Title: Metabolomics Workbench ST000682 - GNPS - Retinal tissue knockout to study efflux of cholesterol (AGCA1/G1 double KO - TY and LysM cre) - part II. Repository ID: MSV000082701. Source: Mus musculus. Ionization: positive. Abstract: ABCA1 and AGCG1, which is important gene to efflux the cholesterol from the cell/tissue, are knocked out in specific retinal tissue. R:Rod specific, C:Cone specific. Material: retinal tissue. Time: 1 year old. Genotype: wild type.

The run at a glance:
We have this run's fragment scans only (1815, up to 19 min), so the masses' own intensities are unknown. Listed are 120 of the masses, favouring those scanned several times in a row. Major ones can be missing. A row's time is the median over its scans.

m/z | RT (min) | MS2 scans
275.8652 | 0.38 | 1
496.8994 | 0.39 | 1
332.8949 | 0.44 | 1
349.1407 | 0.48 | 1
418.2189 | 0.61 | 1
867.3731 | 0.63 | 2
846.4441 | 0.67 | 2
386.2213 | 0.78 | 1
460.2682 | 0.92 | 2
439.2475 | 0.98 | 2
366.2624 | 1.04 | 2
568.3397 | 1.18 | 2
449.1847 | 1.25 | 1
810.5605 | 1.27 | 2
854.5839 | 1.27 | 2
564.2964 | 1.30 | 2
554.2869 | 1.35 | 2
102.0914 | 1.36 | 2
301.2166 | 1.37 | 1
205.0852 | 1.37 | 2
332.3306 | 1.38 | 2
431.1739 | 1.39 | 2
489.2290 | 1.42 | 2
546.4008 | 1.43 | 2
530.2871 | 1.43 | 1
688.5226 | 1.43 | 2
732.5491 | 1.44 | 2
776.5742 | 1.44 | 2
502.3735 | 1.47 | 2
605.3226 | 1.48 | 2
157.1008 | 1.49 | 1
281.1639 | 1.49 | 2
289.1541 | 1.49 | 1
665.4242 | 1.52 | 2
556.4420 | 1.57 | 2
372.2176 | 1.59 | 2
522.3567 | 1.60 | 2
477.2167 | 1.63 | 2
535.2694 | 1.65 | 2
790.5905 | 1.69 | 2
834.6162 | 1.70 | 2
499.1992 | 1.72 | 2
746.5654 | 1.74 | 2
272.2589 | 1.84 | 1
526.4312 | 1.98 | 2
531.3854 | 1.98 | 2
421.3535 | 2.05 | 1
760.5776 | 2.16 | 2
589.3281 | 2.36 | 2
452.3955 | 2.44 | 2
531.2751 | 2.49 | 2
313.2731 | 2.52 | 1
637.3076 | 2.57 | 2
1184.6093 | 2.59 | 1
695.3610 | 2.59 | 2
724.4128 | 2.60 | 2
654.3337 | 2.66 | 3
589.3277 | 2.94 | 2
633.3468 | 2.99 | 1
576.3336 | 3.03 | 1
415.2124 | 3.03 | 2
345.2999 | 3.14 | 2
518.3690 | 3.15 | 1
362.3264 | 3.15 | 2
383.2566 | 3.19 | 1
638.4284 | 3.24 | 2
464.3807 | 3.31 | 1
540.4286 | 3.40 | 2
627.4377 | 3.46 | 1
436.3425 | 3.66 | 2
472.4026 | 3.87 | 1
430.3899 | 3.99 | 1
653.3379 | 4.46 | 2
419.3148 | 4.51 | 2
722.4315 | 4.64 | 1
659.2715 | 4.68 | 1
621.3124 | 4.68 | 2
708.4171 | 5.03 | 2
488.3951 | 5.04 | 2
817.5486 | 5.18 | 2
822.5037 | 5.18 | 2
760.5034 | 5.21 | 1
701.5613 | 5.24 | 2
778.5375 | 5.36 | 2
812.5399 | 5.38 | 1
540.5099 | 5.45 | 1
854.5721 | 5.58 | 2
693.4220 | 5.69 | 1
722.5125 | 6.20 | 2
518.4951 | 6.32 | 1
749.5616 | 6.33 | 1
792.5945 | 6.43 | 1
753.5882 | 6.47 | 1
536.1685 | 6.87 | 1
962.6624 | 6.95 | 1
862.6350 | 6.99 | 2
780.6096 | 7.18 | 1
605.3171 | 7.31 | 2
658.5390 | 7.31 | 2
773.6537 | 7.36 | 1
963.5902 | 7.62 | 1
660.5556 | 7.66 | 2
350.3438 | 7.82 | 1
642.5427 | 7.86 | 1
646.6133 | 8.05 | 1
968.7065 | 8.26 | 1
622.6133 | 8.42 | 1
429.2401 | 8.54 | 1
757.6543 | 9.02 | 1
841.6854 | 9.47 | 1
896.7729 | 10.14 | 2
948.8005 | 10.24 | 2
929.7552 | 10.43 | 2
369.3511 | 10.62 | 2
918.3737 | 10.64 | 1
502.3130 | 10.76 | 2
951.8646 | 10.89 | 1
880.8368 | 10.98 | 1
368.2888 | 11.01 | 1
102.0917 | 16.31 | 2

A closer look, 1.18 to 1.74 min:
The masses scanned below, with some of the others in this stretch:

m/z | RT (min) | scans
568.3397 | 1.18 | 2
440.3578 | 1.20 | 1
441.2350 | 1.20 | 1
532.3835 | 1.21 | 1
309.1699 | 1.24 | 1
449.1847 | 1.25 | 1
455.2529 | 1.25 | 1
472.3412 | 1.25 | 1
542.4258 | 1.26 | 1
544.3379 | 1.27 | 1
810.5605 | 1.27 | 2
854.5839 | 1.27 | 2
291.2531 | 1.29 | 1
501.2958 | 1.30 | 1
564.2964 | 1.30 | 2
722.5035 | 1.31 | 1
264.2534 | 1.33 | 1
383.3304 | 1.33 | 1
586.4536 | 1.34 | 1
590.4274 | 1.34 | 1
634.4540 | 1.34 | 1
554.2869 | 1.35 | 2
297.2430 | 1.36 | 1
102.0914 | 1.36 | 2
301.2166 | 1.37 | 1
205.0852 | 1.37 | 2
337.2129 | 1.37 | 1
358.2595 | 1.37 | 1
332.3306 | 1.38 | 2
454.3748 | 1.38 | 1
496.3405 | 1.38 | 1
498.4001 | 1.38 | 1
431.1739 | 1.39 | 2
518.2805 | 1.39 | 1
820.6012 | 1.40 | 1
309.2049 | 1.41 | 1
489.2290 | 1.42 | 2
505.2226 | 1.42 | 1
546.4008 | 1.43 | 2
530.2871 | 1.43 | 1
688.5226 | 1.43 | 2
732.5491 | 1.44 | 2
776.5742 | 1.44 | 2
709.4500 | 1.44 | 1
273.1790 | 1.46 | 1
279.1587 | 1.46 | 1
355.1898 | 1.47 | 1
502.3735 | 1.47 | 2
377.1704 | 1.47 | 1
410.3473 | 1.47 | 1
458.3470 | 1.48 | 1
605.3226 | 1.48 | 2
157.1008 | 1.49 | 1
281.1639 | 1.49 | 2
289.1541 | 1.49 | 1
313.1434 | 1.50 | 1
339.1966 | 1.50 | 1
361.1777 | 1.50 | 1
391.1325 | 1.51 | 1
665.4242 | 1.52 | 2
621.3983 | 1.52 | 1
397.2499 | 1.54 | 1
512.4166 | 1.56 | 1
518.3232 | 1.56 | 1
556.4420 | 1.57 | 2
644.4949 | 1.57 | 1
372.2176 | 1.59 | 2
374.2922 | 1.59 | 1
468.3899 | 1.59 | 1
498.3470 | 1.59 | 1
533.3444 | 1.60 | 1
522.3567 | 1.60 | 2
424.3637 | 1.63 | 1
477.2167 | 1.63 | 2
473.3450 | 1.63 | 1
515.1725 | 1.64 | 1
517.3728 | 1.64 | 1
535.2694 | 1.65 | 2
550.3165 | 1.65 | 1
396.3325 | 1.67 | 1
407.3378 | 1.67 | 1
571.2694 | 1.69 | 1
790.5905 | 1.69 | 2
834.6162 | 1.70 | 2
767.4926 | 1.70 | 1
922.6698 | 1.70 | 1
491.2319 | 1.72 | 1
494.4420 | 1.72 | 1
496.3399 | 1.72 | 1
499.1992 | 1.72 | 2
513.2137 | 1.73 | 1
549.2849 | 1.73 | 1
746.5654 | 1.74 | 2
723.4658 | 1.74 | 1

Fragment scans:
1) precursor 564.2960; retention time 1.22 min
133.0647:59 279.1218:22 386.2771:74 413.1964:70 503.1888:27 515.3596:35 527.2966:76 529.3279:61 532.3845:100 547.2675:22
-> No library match. No formula scored well. Precursor loses NH3 to 547.2675.

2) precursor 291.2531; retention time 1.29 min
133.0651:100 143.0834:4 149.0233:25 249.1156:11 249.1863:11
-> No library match. Candidate ion formulas, none certain: C16H35O4+, score 0.37.

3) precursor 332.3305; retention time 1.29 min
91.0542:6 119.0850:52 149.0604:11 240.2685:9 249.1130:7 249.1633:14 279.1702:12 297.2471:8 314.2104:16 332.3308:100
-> Tentative composition C23H42N+.

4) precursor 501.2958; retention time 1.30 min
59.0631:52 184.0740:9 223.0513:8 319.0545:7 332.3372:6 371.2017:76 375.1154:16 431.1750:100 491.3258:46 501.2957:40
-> The ion is C24H47NaO7P+. This ion alone may not settle the call. Some main peaks are unassigned, so the spectrum may be mixed.

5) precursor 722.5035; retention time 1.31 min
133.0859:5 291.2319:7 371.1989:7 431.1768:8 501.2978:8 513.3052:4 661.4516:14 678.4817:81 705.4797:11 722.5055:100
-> The ion is C37H72NO12+.
Annotated peaks:
133.0859 C6H13O3+
291.2319 C19H31O2+
371.1989 C26H27O2+
661.4516 C35H65O11+
678.4817 C35H68NO11+
705.4797 C37H69O12+
722.5055 C37H72NO12+ (precursor)

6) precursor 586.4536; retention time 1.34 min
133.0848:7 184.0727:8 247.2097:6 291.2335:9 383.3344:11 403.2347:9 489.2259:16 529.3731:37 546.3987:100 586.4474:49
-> Tentative composition C29H64NO10+. This spectrum alone may not be enough to confirm it. Some main peaks are unassigned, so the spectrum may be mixed.

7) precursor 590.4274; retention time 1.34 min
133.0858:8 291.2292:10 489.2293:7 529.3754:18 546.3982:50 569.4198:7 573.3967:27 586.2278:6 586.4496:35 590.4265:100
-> Tentative composition C31H60NO9+.
Annotated peaks:
529.3754 C29H53O8+
546.3982 C29H56NO8+
573.3967 C31H57O9+
590.4265 C31H60NO9+ (precursor)

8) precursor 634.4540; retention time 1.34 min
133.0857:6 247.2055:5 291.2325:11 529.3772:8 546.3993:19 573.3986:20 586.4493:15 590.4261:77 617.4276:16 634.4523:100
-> Tentative composition C33H64NO10+.
Annotated peaks:
133.0857 C6H13O3+
247.2055 C17H27O+
291.2325 C19H31O2+
546.3993 C29H56NO8+
573.3986 C31H57O9+
590.4261 C31H60NO9+
617.4276 C33H61O10+

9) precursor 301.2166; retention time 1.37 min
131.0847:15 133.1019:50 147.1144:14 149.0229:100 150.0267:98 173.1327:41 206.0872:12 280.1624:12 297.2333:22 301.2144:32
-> Tentative composition C20H29O2+.

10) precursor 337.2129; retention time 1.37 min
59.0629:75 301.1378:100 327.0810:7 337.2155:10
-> Reads as metal adduct ion.

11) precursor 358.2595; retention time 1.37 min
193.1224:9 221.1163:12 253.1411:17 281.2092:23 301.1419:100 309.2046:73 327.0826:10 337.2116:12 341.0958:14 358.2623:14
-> Tentative composition C19H36NO5+.

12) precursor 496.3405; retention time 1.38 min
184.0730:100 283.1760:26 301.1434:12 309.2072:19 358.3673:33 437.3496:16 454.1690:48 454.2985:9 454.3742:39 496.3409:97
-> The ion is C24H51NO7P+. Likely class: Glycerophospholipids.
Annotated peaks:
184.0730 C5H15NO4P+
301.1434 C11H26O7P+
358.3673 C22H48NO2+
496.3409 C24H51NO7P+ (precursor)

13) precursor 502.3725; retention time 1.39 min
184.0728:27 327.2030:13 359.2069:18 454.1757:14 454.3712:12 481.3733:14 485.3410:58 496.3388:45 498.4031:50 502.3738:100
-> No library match. No formula scored well. Precursor loses CH4S to 454.3712.

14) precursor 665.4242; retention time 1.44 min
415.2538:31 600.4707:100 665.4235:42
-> Tentative composition C32H66KO11+. This ion alone may not settle the call. Some main peaks are unassigned, so the spectrum may be mixed.

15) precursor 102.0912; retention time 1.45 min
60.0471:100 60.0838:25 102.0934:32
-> Tentative composition C5H12NO+. Some main peaks are unassigned, so the spectrum may be mixed.

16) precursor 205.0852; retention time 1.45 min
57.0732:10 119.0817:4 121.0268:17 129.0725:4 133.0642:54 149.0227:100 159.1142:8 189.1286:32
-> The ion is C12H13O3+. May be an in-source fragment.
Annotated peaks:
133.0642 C9H9O+
149.0227 C8H5O3+

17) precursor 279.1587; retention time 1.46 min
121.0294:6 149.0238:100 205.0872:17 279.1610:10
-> Tentatively Dibutyl phthalate, CCCCOC(=O)c1ccccc1C(=O)OCCCC or a related isomer (C16H22O4, [M+H]+). Likely class: Benzene and substituted derivatives.
Structure candidates for C16H22O4 [M+H]+, most likely first:
Dibutyl phthalate, CCCCOC(=O)c1ccccc1C(=O)OCCCC: 0.41
Octyl hydrogen phthalate, CCCCCCCCOC(=O)c1ccccc1C(=O)O: 0.10
Butyl isobutyl phthalate, CCCCOC(=O)c1ccccc1C(=O)OCC(C)C: 0.09
other: 0.40
Annotated peaks:
121.0294 C7H5O2+
149.0238 C8H5O3+
205.0872 C12H13O3+
279.1610 C16H23O4+ (precursor)

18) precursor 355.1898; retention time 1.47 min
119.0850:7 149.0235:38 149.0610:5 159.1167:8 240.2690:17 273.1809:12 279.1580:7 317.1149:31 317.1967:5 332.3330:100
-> Tentative composition C22H27O4+. This ion alone may not settle the call. Some main peaks are unassigned, so the spectrum may be mixed.

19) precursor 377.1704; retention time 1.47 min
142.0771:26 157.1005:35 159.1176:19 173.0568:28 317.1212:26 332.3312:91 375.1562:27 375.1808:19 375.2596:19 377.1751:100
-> Tentative composition C22H26NaO4+. This ion alone may not settle the call.

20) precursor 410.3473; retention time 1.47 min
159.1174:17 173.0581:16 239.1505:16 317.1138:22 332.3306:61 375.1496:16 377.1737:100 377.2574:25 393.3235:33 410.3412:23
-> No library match. No formula scored well. Small ions: 159.1174 C12H15+.

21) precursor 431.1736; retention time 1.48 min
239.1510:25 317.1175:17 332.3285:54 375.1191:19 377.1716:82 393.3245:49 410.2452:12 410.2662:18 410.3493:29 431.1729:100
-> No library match. No formula scored well.

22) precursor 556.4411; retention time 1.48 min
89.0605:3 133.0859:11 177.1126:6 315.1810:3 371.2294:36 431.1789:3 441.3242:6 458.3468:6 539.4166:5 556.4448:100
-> Tentatively Octaethylene glycol monododecyl ether, CCCCCCCCCCCCOCCOCCOCCOCCOCCOCCOCCOCCO or a related isomer (C28H58O9, [M+NH4]+). Likely class: Organooxygen compounds.
Annotated peaks:
89.0605 C4H9O2+
133.0859 C6H13O3+
177.1126 C8H17O4+
371.2294 C16H35O9+
458.3468 C25H48NO6+
539.4166 C28H59O9+
556.4448 C28H62NO9+ (precursor)

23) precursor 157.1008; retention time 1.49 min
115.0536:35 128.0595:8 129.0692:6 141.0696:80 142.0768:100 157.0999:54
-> The ion is C12H13+.
Annotated peaks:
115.0536 C9H7+
129.0692 C10H9+
141.0696 C11H9+
142.0768 C11H10+•
157.0999 C12H13+ (precursor)

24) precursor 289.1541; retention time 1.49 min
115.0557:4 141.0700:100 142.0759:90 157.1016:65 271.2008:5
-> Ion C16H21N2O3+, likely [M+H]+ of C16H20N2O3; structure open.
Annotated peaks:
141.0700 C11H9+
157.1016 C12H13+

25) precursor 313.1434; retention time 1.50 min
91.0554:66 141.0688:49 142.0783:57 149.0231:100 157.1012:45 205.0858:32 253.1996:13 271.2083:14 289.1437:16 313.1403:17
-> Tentatively Benzyl butyl phthalate, CCCCOC(=O)c1ccccc1C(=O)OCc1ccccc1 or a related isomer (C19H20O4, [M+H]+). Likely class: Benzene and substituted derivatives.
Annotated peaks:
91.0554 C7H7+
141.0688 C11H9+
142.0783 C11H10+•
149.0231 C8H5O3+
157.1012 C12H13+
205.0858 C12H13O3+
313.1403 C19H21O4+ (precursor)

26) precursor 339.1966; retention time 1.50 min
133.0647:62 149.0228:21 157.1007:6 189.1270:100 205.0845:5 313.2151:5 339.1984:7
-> Tentative composition C22H27O3+.
Annotated peaks:
133.0647 C9H9O+
149.0228 C8H5O3+
157.1007 C12H13+
189.1270 C13H17O+
339.1984 C22H27O3+ (precursor)

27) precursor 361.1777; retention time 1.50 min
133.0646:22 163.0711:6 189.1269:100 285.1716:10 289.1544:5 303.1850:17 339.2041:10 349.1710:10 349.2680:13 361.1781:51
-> Tentative composition C22H26NaO3+. This ion alone may not settle the call.
Annotated peaks:
133.0646 C9H9O+
189.1269 C13H17O+
289.1544 C19H22NaO+
361.1781 C22H26NaO3+ (precursor)

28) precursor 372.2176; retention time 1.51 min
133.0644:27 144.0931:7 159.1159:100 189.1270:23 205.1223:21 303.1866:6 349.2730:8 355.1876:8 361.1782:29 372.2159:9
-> Ion C22H30NO4+, likely [M+NH4]+ of C22H26O4; structure open.
Annotated peaks:
133.0644 C9H9O+
159.1159 C12H15+
189.1270 C13H17O+
205.1223 C13H17O2+
372.2159 C22H30NO4+ (precursor)

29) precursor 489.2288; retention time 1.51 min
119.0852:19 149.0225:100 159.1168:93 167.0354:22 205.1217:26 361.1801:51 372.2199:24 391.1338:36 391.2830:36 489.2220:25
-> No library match. No formula scored well. Small ions: 159.1168 C12H15+, 119.0852 C9H11+.

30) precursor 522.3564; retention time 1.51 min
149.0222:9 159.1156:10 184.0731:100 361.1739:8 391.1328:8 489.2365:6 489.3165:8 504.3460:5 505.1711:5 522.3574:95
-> The ion is C26H53NO7P+. Likely class: Glycerophospholipids.
Annotated peaks:
149.0222 C8H5O3+
184.0731 C5H15NO4P+
504.3460 C26H51NO6P+
522.3574 C26H53NO7P+ (precursor)

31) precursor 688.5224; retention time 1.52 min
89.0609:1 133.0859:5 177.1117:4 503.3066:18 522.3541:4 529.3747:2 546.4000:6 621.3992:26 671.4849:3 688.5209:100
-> Tentative composition C34H74NO12+.

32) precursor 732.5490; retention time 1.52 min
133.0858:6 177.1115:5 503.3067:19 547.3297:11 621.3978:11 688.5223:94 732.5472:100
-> Tentative composition C36H78NO13+. This spectrum alone may not be enough to confirm it.

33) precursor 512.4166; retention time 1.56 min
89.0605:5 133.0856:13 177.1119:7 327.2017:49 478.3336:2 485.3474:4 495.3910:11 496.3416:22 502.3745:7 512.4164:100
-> Ion C26H58NO8+, likely [M+NH4]+ of C26H54O8; structure open. Likely class: Organooxygen compounds.
Structure candidates for C26H54O8 [M+NH4]+, most likely first:
Dodecylheptaglycol, CCCCCCCCCCCCOCCOCCOCCOCCOCCOCCOCCO: 0.24
CCCCCCCCCCC(C)OCCOCCOCCOCCOCCOCCOCCO (in silico): 0.04
CCCCCCCC(CCCC)OCCOCCOCCOCCOCCOCCOCCO: 0.04
other: 0.68
Annotated peaks:
89.0605 C4H9O2+
133.0856 C6H13O3+
177.1119 C8H17O4+
327.2017 C14H31O8+
495.3910 C26H55O8+
512.4164 C26H58NO8+ (precursor)

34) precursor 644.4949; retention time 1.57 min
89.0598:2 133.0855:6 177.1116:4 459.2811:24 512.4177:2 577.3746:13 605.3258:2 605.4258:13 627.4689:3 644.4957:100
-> Ion C32H70NO11+, likely [M+NH4]+ of C32H66O11; structure open. Likely class: Organooxygen compounds.
Structure candidates for C32H66O11 [M+NH4]+, most likely first:
CCCCCCCCCCCCOCCOCCOCCOCCOCCOCCOCCOCCOCCOCCO: 0.24
CCCCCCCCCCC(C)OCCOCCOCCOCCOCCOCCOCCOCCOCCOCCO (in silico): 0.04
CC(C)CC(C)CC(CC(C)C)OCCOCCOCCOCCOCCOCCOCCOCCOCCOCCO: 0.03
other: 0.69
Annotated peaks:
89.0598 C4H9O2+
133.0855 C6H13O3+
177.1116 C8H17O4+
459.2811 C20H43O11+
627.4689 C32H67O11+
644.4957 C32H70NO11+ (precursor)

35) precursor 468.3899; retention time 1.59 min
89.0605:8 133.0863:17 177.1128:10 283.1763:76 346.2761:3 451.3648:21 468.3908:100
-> Ion C24H54NO7+, likely [M+NH4]+ of C24H50O7; structure open. Likely class: Organooxygen compounds.
Structure candidates for C24H50O7 [M+NH4]+, most likely first:
Hexaethylene glycol monododecyl ether, CCCCCCCCCCCCOCCOCCOCCOCCOCCOCCO: 0.45
CCCCCCCCCCC(C)OCCOCCOCCOCCOCCOCCO (in silico): 0.04
CCCCCCCC(CCCC)OCCOCCOCCOCCOCCOCCO: 0.03
other: 0.48
Annotated peaks:
283.1763 C12H27O7+
451.3648 C24H51O7+
468.3908 C24H54NO7+ (precursor)

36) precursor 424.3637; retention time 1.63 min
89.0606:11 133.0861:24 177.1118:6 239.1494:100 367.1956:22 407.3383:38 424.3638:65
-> [M+NH4]+ of C22H46O6; probably Laureth-5, CCCCCCCCCCCCOCCOCCOCCOCCOCCO or a near isomer. Likely class: Organooxygen compounds.
Annotated peaks:
239.1494 C10H23O6+
407.3383 C22H47O6+
424.3638 C22H50NO6+ (precursor)

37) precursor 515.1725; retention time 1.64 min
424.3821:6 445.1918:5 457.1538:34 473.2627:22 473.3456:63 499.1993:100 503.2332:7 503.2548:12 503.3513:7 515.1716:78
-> Tentative composition C22H38KO7P2+. This ion alone may not settle the call. Some main peaks are unassigned, so the spectrum may be mixed.

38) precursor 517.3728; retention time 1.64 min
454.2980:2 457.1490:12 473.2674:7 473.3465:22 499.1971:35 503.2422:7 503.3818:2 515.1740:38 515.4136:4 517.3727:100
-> Tentative composition C26H54NaO8+. A better scan would help confirm this.

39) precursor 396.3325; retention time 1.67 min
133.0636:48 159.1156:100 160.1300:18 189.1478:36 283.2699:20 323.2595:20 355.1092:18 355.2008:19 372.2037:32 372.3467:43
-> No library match. No formula scored well.

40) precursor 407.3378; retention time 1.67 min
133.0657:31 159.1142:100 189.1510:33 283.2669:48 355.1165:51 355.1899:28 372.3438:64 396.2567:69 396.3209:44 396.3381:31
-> Comes out with scan 36, and the two masses fit one molecule, C22H46O6, as [M+NH4]+ there and [M+H]+ here. The ion is then C22H47O6+.

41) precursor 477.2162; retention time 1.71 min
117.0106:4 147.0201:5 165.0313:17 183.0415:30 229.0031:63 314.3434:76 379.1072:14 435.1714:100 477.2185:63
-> Tentative composition C22H39O7P2+.
Annotated peaks:
147.0201 C5H8O3P+
165.0313 C5H10O4P+
229.0031 C5H11O6P2+
379.1072 C15H25O7P2+
435.1714 C19H33O7P2+
477.2185 C22H39O7P2+ (precursor)

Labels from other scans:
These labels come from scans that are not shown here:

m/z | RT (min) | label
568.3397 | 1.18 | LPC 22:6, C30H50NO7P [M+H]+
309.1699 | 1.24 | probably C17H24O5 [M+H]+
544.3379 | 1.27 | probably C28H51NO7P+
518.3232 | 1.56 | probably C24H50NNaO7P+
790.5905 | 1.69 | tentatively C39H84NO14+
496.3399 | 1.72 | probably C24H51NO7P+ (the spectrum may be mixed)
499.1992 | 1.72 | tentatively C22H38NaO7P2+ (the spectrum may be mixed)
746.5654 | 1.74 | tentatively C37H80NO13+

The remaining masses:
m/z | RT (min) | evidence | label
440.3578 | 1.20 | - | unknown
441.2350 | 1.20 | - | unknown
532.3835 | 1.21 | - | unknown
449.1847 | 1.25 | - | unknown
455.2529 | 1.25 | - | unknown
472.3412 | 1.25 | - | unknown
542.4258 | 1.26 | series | probably an ethoxylated polymer, in a series 44.026 Da apart in neutral mass
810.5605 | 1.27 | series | probably an ethoxylated polymer, in a series 44.026 Da apart in neutral mass
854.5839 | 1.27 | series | probably an ethoxylated polymer, in a series 44.026 Da apart in neutral mass
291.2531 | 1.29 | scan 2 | unknown
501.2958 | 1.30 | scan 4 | probably C24H47NaO7P+ (the spectrum may be mixed)
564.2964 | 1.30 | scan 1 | unknown
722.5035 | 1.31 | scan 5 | C37H72NO12+, in a PEG-type series, so probably a contaminant
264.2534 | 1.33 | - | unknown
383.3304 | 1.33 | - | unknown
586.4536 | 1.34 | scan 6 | tentatively C29H64NO10+ (the spectrum may be mixed), in a PEG-type series, so probably a contaminant
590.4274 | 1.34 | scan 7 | tentatively C31H60NO9+, in a PEG-type series, so probably a contaminant
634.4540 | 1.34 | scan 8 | tentatively C33H64NO10+, in a PEG-type series, so probably a contaminant
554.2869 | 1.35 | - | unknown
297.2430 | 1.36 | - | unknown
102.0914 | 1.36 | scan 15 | tentatively C5H12NO+ (the spectrum may be mixed)
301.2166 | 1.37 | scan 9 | tentatively C20H29O2+
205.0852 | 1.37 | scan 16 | probably C12H13O3+
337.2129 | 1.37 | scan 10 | probably a metal adduct ion
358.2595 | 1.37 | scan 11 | tentatively C19H36NO5+
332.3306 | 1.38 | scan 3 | tentatively C23H42N+
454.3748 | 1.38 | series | probably an ethoxylated polymer, in a series 44.026 Da apart in neutral mass
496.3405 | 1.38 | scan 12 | C24H51NO7P+
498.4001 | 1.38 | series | probably an ethoxylated polymer, in a series 44.026 Da apart in neutral mass
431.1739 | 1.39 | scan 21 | unknown
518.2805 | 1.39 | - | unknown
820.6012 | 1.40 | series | probably an ethoxylated polymer, in a series 44.026 Da apart in neutral mass
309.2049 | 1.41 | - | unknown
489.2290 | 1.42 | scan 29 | unknown
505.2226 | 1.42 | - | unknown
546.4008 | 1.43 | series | probably an ethoxylated polymer, in a series 44.026 Da apart in neutral mass
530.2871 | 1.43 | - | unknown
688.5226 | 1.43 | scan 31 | tentatively C34H74NO12+, in a PEG-type series, so probably a contaminant
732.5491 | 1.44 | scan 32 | tentatively C36H78NO13+, in a PEG-type series, so probably a contaminant
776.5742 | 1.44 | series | probably an ethoxylated polymer, in a series 44.026 Da apart in neutral mass
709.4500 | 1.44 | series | probably an ethoxylated polymer, in a series 44.026 Da apart in neutral mass
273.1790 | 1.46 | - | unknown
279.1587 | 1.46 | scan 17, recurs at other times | tentatively Dibutyl phthalate or an isomer, C16H22O4 [M+H]+, usually a lab contaminant (perhaps background, or a peak's tail)
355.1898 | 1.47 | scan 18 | tentatively C22H27O4+ (the spectrum may be mixed)
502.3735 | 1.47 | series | probably an ethoxylated polymer, in a series 44.026 Da apart in neutral mass
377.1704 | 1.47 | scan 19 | tentatively C22H26NaO4+
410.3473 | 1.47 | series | probably an ethoxylated polymer, in a series 44.026 Da apart in neutral mass
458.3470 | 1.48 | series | probably an ethoxylated polymer, in a series 44.026 Da apart in neutral mass
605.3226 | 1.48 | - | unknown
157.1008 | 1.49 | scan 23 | C12H13+
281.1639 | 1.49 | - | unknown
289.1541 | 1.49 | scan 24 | probably C16H20N2O3 [M+H]+
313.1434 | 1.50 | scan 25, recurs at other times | tentatively Benzyl butyl phthalate or an isomer, C19H20O4 [M+H]+, usually a lab contaminant (perhaps background, or a peak's tail)
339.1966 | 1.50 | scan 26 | tentatively C22H27O3+
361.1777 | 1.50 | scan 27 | tentatively C22H26NaO3+
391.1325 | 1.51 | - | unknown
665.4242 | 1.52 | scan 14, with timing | probably [M+K]+ of the molecule that gives 644.4949 (C32H66O11), in a PEG-type series, so probably a contaminant
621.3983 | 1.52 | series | probably an ethoxylated polymer, in a series 44.026 Da apart in neutral mass
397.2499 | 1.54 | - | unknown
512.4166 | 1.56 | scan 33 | probably C26H54O8 [M+NH4]+, in a PEG-type series, so probably a contaminant
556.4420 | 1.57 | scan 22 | tentatively Octaethylene glycol monododecyl ether or an isomer, C28H58O9 [M+NH4]+, usually a lab contaminant
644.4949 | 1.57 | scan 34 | probably C32H66O11 [M+NH4]+, in a PEG-type series, so probably a contaminant
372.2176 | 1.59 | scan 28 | probably C22H26O4 [M+NH4]+
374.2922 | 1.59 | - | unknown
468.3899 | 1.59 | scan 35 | probably C24H50O7 [M+NH4]+, in a PEG-type series, so probably a contaminant
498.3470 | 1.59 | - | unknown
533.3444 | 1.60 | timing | probably [M+K]+ of the molecule that gives 512.4166 (C26H54O8), in a PEG-type series, so probably a contaminant
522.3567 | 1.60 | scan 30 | C26H53NO7P+
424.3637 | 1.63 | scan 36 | likely Laureth-5 or an isomer, C22H46O6 [M+NH4]+, usually a lab contaminant
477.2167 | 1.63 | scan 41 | tentatively C22H39O7P2+
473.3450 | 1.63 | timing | probably [M+Na]+ of the molecule that gives 468.3899 (C24H50O7), in a PEG-type series, so probably a contaminant
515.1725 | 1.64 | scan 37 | tentatively C22H38KO7P2+ (the spectrum may be mixed)
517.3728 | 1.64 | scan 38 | tentatively C26H54NaO8+
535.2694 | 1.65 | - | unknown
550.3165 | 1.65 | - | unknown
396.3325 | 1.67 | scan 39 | unknown
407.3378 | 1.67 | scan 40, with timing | probably [M+H]+ of the molecule that gives 424.3637 (likely Laureth-5 or an isomer), usually a lab contaminant
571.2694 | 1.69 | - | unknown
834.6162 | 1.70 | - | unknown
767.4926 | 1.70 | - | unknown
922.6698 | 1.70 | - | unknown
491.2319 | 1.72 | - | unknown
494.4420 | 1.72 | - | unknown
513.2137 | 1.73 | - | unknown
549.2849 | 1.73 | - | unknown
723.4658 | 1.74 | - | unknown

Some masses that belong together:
- At 1.56 min, 2 masses probably come from one molecule, C26H54O8, in a PEG-type series, so probably a contaminant: 512.4166 [M+NH4]+ and 533.3444 [M+K]+.
- At 1.57 min, 2 masses probably come from one molecule, C32H66O11, in a PEG-type series, so probably a contaminant: 644.4949 [M+NH4]+ and 665.4242 [M+K]+.
- At 1.59 min, 2 masses probably come from one molecule, C24H50O7, in a PEG-type series, so probably a contaminant: 468.3899 [M+NH4]+ and 473.3450 [M+Na]+.
- At 1.63 min, 2 masses probably come from one molecule, likely Laureth-5 or an isomer (C22H46O6), usually a lab contaminant: 424.3637 [M+NH4]+ and 407.3378 [M+H]+.